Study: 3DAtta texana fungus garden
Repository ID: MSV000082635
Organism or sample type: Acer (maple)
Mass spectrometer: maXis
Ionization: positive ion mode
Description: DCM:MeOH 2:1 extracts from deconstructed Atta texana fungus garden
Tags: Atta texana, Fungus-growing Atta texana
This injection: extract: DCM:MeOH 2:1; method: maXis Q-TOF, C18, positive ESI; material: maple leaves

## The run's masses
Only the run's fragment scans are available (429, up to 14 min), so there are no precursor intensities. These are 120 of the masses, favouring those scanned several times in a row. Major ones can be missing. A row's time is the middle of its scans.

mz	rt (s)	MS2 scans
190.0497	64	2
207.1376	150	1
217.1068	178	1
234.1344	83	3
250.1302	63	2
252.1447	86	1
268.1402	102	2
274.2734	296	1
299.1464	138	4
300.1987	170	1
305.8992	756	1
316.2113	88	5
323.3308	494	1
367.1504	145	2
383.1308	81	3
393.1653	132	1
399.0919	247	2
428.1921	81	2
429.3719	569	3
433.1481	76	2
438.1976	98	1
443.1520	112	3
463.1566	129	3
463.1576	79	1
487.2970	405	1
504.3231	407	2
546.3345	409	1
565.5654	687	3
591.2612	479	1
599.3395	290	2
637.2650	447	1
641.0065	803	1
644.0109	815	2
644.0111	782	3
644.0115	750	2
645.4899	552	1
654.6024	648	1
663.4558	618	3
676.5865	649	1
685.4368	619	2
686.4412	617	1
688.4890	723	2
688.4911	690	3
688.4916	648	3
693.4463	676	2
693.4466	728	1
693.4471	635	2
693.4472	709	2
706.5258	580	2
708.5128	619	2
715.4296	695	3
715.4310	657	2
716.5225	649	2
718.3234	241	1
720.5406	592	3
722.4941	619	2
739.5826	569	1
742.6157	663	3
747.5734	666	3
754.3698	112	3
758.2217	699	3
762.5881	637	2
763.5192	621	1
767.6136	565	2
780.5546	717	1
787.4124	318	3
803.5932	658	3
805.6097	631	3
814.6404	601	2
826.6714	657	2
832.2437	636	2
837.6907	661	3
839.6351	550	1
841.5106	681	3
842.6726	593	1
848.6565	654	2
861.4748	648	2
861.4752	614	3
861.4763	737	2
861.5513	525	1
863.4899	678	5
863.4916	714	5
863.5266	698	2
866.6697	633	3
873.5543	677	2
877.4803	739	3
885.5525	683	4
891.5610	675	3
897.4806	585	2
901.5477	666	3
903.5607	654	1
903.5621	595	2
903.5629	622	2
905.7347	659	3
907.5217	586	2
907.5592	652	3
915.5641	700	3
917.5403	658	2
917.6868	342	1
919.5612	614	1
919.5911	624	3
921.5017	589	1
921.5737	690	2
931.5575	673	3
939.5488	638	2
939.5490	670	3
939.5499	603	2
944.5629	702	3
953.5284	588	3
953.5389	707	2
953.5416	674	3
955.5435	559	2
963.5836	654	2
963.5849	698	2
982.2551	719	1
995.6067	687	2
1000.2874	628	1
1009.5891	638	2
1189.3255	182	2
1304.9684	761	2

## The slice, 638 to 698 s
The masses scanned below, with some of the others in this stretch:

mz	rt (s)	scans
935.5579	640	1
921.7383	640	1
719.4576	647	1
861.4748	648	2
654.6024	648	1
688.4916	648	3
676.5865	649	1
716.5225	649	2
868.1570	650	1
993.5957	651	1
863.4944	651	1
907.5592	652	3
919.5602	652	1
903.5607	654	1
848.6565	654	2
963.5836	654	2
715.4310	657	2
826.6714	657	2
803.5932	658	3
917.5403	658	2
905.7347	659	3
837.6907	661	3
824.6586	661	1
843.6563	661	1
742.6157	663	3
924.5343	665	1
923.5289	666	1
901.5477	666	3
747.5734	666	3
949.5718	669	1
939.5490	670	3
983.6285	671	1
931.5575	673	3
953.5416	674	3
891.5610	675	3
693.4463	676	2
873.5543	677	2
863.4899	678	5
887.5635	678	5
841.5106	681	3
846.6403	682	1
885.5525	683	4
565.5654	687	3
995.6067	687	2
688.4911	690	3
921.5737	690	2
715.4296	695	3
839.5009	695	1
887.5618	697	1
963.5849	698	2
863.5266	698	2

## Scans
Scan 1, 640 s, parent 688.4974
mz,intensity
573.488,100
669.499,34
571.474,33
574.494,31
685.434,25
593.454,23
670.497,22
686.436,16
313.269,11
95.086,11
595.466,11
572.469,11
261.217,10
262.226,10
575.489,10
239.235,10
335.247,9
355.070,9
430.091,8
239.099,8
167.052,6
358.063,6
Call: Small ions: 95.086 C7H11+. No confident formula. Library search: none.

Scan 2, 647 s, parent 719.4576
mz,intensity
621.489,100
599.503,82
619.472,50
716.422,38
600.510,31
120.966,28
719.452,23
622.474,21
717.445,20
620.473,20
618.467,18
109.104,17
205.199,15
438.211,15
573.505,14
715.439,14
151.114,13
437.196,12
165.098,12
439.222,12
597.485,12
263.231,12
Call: No confident formula. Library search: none.

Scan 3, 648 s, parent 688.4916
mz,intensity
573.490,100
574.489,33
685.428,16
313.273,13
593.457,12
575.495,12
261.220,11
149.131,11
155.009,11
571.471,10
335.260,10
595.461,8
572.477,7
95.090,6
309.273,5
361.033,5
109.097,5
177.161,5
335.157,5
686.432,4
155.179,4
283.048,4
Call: Ion formula C37H71NO8P+; adduct and structure open. Estimated probability 0.99. Class: Glycerophospholipids.
Assigned peaks: m/z 149.131 C11H17+; m/z 155.179 C11H23+; m/z 261.220 C18H29O+; m/z 313.273 C19H37O3+; m/z 572.477 C33H67NO4P+; m/z 593.457 C35H64NO4P+•

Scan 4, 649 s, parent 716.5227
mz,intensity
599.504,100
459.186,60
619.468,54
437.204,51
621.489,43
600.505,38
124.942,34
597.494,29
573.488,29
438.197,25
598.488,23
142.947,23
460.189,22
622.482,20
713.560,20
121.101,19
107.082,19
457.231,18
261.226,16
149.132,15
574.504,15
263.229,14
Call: Ion formula probably C39H75NO8P+.

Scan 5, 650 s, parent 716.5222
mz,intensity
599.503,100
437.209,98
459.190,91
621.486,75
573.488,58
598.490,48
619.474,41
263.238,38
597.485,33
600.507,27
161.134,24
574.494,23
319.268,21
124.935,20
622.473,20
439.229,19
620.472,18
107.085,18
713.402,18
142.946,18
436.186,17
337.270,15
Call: Ion formula probably C39H75NO8P+.

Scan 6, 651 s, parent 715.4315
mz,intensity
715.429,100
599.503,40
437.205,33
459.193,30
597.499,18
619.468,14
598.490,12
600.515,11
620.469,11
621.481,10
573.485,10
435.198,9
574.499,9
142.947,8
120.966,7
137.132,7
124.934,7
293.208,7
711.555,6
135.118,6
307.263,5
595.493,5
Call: Small ions: 137.132 C10H17+. No confident formula. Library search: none.

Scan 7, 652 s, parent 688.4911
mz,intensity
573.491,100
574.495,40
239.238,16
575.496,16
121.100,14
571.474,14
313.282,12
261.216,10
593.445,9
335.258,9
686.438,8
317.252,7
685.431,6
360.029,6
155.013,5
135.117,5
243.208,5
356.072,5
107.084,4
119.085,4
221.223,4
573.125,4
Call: Ion formula C37H71NO8P+; adduct and structure open. Estimated probability 0.99.
Assigned peaks: m/z 119.085 C9H11+; m/z 135.117 C10H15+; m/z 335.258 C21H35O3+

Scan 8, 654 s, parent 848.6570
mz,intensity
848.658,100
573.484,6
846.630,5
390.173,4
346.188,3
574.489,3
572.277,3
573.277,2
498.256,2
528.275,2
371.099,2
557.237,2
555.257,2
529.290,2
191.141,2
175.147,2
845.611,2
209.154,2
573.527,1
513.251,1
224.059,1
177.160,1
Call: Ion formula probably C48H91NNaO9+. This ion alone may not settle the call.

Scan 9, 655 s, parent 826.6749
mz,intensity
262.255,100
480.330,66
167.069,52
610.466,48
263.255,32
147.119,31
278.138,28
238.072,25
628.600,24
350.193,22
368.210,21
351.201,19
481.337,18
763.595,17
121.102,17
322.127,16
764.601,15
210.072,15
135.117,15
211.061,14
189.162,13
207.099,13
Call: Ion formula probably C48H92NO9+. Estimated probability 0.74. Class: Sphingolipids.
Assigned peaks: m/z 135.117 C10H15+; m/z 167.069 C9H11O3+; m/z 211.061 C10H11O5+; m/z 238.072 C11H12NO5+; m/z 278.138 C15H20NO4+; m/z 322.127 C16H20NO6+; m/z 351.201 C16H31O8+; m/z 481.337 C24H49O9+; m/z 610.466 C35H64NO7+; m/z 628.600 C42H78NO2+; m/z 764.601 C45H82NO8+

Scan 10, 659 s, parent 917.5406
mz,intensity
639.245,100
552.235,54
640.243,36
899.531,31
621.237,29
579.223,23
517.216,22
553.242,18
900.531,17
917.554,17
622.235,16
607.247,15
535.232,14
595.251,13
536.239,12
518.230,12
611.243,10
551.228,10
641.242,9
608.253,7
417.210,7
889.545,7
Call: Ion formula probably C55H73N4O8+. Estimated probability 0.59.
Assigned peaks: m/z 536.239 C29H34N3O7+; m/z 551.228 C32H31N4O5+; m/z 553.242 C32H33N4O5+; m/z 579.223 C33H31N4O6+; m/z 595.251 C34H35N4O6+; m/z 621.237 C35H33N4O7+; m/z 639.245 C35H35N4O8+; m/z 889.545 C54H73N4O7+; m/z 899.531 C55H71N4O7+

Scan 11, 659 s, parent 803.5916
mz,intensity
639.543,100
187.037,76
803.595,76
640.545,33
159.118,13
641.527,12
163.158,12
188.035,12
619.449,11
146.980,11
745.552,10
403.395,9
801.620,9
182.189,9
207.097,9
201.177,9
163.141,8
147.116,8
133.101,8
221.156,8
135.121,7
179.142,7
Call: Small ions: 147.116 C11H15+, 133.101 C10H13+. No confident formula. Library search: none.

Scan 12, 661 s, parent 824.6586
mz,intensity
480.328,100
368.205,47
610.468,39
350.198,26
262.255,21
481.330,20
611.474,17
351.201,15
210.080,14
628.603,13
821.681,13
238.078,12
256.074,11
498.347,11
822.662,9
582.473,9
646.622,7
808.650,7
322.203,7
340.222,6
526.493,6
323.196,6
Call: Tentatively the lipid HexCer 42:2;O4 (C48H91NO10, [M+H-H2O]+). Estimated probability 0.57.
Assigned peaks: m/z 238.078 C19H10+•; m/z 351.201 C16H31O8+; m/z 368.205 C19H30NO6+; m/z 582.473 C34H64NO6+; m/z 610.468 C35H64NO7+; m/z 628.603 C42H78NO2+

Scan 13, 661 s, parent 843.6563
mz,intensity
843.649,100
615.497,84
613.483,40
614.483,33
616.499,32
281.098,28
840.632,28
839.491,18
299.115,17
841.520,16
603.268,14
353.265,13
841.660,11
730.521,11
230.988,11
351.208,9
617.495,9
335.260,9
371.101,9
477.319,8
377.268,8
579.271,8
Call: No confident formula. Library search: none.

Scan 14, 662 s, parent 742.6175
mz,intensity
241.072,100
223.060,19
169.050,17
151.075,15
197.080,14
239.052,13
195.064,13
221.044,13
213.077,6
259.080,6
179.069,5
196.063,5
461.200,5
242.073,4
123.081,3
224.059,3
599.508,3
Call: Ion formula probably C43H84NO8+. Estimated probability 0.64.
Assigned peaks: m/z 151.075 C9H11O2+; m/z 169.050 C8H9O4+; m/z 179.069 C10H11O3+; m/z 195.064 C10H11O4+; m/z 197.080 C10H13O4+; m/z 221.044 C11H9O5+; m/z 223.060 C11H11O5+; m/z 241.072 C11H13O6+; m/z 259.080 C11H15O7+

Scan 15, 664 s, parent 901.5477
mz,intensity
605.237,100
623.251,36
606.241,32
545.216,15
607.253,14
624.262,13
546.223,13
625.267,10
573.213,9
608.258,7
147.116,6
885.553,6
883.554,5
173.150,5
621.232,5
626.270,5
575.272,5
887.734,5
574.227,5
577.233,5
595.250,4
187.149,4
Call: Likely formula C55H72N4O7 ([M+H]+, ion C55H73N4O7+). Estimated probability 0.78.
Assigned peaks: m/z 147.116 C11H15+; m/z 545.216 C33H29N4O4+; m/z 546.223 C30H32N3O7+; m/z 573.213 C34H29N4O5+; m/z 575.272 C33H39N2O7+; m/z 577.233 C35H33N2O6+; m/z 605.237 C35H33N4O6+; m/z 607.253 C35H35N4O6+; m/z 621.232 C35H33N4O7+; m/z 623.251 C35H35N4O7+; m/z 625.267 C35H37N4O7+
Structure candidates for C55H72N4O7 [M+H]+, most likely first: C=Cc1c(C)c2cc3nc(c4c5[nH]c(cc6nc(cc1[nH]2)C(C=O)=C6CC)c(C)c5C(=O)C4(O)C(=O)OC)C(CCC(=O)OCC=C(C)CCCC(C)CCCC(C)CCCC(C)C)C3C, p=0.52; other, p=0.48

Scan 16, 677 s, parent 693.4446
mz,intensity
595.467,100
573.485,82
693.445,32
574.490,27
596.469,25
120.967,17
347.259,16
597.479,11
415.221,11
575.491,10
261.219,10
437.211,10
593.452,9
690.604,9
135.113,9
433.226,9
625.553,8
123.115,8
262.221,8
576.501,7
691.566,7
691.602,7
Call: Lipid PA 34:3 (C37H67O8P, [M+Na]+); chains and positions are not fixed. Estimated probability 0.91.
Assigned peaks: m/z 261.219 C16H30NaO+; m/z 347.259 C22H35O3+; m/z 573.485 C35H66NaO4+; m/z 595.467 C37H64NaO4+; m/z 693.445 C37H67NaO8P+ precursor

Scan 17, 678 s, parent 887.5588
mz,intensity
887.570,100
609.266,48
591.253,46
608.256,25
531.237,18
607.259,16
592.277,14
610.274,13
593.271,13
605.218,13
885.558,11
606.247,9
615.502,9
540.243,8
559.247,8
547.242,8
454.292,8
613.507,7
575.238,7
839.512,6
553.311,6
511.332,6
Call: Likely formula C55H72N4O6 ([M+H]+, ion C55H73N4O6+). Estimated probability 0.73. Class: Tetrapyrroles and derivatives. The selected precursor is its M+2 isotope peak.

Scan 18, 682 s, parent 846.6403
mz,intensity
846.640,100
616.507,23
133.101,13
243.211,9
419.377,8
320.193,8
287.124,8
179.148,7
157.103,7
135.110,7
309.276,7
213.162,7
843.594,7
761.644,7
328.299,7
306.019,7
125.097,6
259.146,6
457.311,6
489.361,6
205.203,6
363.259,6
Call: Small ions: 133.101 C10H13+. No confident formula. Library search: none.

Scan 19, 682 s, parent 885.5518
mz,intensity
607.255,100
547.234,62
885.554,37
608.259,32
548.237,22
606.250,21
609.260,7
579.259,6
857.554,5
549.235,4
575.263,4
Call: Likely formula C55H72N4O6 ([M+H]+, ion C55H73N4O6+). Estimated probability 0.90. Class: Tetrapyrroles and derivatives.
Assigned peaks: m/z 547.234 C33H31N4O4+; m/z 549.235 C34H33N2O5+; m/z 579.259 C34H35N4O5+; m/z 606.250 C35H34N4O6+•; m/z 607.255 C35H35N4O6+; m/z 857.554 C54H73N4O5+; m/z 885.554 C55H73N4O6+ precursor

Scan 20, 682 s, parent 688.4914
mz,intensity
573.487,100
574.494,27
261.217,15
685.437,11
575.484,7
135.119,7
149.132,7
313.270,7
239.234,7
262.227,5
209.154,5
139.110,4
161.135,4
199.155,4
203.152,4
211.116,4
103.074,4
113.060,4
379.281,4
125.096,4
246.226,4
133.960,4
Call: Ion formula C37H71NO8P+; adduct and structure open. Estimated probability 0.99. Class: Glycerophospholipids.
Assigned peaks: m/z 113.060 C6H9O2+; m/z 149.132 C11H17+; m/z 209.154 C13H21O2+; m/z 574.494 C33H69NO4P+

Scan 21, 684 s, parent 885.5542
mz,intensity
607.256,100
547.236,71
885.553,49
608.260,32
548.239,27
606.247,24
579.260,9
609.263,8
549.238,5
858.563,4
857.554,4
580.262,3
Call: Likely formula C55H72N4O6 ([M+H]+, ion C55H73N4O6+). Estimated probability 0.90. Class: Tetrapyrroles and derivatives.
Assigned peaks: m/z 547.236 C33H31N4O4+; m/z 549.238 C34H33N2O5+; m/z 579.260 C34H35N4O5+; m/z 606.247 C35H34N4O6+•; m/z 607.256 C35H35N4O6+; m/z 857.554 C54H73N4O5+; m/z 885.553 C55H73N4O6+ precursor

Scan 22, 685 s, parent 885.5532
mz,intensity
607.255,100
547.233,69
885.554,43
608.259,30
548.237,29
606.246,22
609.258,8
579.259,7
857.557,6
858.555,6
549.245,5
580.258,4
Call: Likely formula C55H72N4O6 ([M+H]+, ion C55H73N4O6+). Estimated probability 0.90. Class: Tetrapyrroles and derivatives.
Assigned peaks: m/z 547.233 C33H31N4O4+; m/z 579.259 C34H35N4O5+; m/z 606.246 C35H34N4O6+•; m/z 607.255 C35H35N4O6+; m/z 857.557 C54H73N4O5+; m/z 885.554 C55H73N4O6+ precursor

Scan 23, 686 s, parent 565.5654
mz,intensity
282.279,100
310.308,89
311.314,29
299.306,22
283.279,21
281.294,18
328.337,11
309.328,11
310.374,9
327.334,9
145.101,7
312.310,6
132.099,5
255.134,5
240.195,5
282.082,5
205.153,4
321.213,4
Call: Ion formula probably C36H73N2O2+. This spectrum alone may not be enough to confirm it. Estimated probability 0.82.
Assigned peaks: m/z 145.101 C11H13+; m/z 240.195 C14H26NO2+; m/z 281.294 C18H37N2+; m/z 282.279 C18H36NO+; m/z 299.306 C18H39N2O+; m/z 310.308 C20H40NO+
Structure candidates for C36H72N2O2 [M+H]+, most likely first: N-[2-(hexadecanoylamino)ethyl]octadecanamide, CCCCCCCCCCCCCCCCCC(=O)NCCNC(=O)CCCCCCCCCCCCCCC, p=0.11; CCCCCCCCCCCCCCCC(=O)NCCN(CC)C(=O)CCCCCCCCCCCCCCC (in silico), p=0.05; other, p=0.84

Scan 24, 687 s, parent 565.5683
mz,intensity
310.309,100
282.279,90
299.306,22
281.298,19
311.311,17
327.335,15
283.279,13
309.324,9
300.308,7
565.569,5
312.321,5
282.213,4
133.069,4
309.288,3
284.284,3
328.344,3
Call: Tentatively N-[2-(hexadecanoylamino)ethyl]octadecanamide, CCCCCCCCCCCCCCCCCC(=O)NCCNC(=O)CCCCCCCCCCCCCCC or a related isomer (C36H72N2O2, [M+H]+). Estimated probability 0.57.
Assigned peaks: m/z 282.279 C18H36NO+; m/z 299.306 C18H39N2O+; m/z 309.324 C20H41N2+; m/z 310.309 C20H40NO+; m/z 327.335 C20H43N2O+; m/z 565.569 C36H73N2O2+ precursor

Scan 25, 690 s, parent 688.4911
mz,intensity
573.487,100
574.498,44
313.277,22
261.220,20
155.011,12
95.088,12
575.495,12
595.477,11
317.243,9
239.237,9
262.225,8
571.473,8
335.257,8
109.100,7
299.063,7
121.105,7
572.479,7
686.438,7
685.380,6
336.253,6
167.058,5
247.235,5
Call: Ion formula C37H71NO8P+; adduct and structure open. Estimated probability 0.99. Class: Glycerophospholipids.
Assigned peaks: m/z 109.100 C8H13+; m/z 155.011 C3H8O5P+; m/z 239.237 C16H31O+; m/z 261.220 C18H29O+; m/z 313.277 C22H35N+•; m/z 335.257 C21H35O3+; m/z 336.253 C20H34NO3+; m/z 572.479 C33H67NO4P+; m/z 574.498 C33H69NO4P+

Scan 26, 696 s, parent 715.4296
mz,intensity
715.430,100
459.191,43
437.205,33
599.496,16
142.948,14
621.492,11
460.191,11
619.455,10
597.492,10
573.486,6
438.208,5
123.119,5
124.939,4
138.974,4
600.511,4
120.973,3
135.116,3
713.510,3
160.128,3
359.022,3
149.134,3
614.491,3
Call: Small ions: 135.116 C10H15+. No confident formula. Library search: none.

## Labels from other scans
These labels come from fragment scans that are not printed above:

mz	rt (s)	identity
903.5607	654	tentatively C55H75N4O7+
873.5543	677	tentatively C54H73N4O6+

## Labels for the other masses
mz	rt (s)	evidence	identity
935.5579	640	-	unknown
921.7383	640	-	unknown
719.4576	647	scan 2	unknown
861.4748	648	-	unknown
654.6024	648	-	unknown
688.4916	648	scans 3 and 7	C37H71NO8P+
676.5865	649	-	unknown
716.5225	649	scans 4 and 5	tentatively C39H75NO8P+
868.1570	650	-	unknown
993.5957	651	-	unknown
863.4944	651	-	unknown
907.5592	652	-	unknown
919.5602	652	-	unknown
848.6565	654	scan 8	tentatively C48H91NNaO9+
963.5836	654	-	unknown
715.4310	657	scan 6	unknown
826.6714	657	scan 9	tentatively C48H92NO9+
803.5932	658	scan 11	unknown
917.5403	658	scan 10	tentatively C55H73N4O8+
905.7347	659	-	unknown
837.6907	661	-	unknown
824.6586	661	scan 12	tentatively HexCer 42:2;O4, C48H91NO10 [M+H-H2O]+
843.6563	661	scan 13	unknown
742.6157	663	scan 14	tentatively C43H84NO8+
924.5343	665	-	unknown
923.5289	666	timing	probably [M+Na]+ of the molecule that gives 901.5477 (C55H72N4O7)
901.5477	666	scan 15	probably C55H72N4O7 [M+H]+
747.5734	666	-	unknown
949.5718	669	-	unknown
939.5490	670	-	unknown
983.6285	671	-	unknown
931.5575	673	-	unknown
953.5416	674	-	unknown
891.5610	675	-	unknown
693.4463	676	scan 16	PA 34:3, C37H67O8P [M+Na]+
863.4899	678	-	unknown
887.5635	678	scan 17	perhaps an isotope peak of C55H73N4O6+
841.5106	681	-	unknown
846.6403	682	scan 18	unknown
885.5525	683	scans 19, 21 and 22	probably C55H72N4O6 [M+H]+
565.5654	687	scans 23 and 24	tentatively N-[2-(hexadecanoylamino)ethyl]octadecanamide or an isomer, C36H72N2O2 [M+H]+, usually a lab contaminant
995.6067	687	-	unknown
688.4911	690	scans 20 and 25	C37H71NO8P+
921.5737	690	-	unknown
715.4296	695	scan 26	unknown
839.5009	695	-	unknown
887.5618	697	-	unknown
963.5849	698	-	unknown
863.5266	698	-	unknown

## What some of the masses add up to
- At 666 s, 2 masses probably come from one molecule, C55H72N4O7: 901.5477 [M+H]+ and 923.5289 [M+Na]+.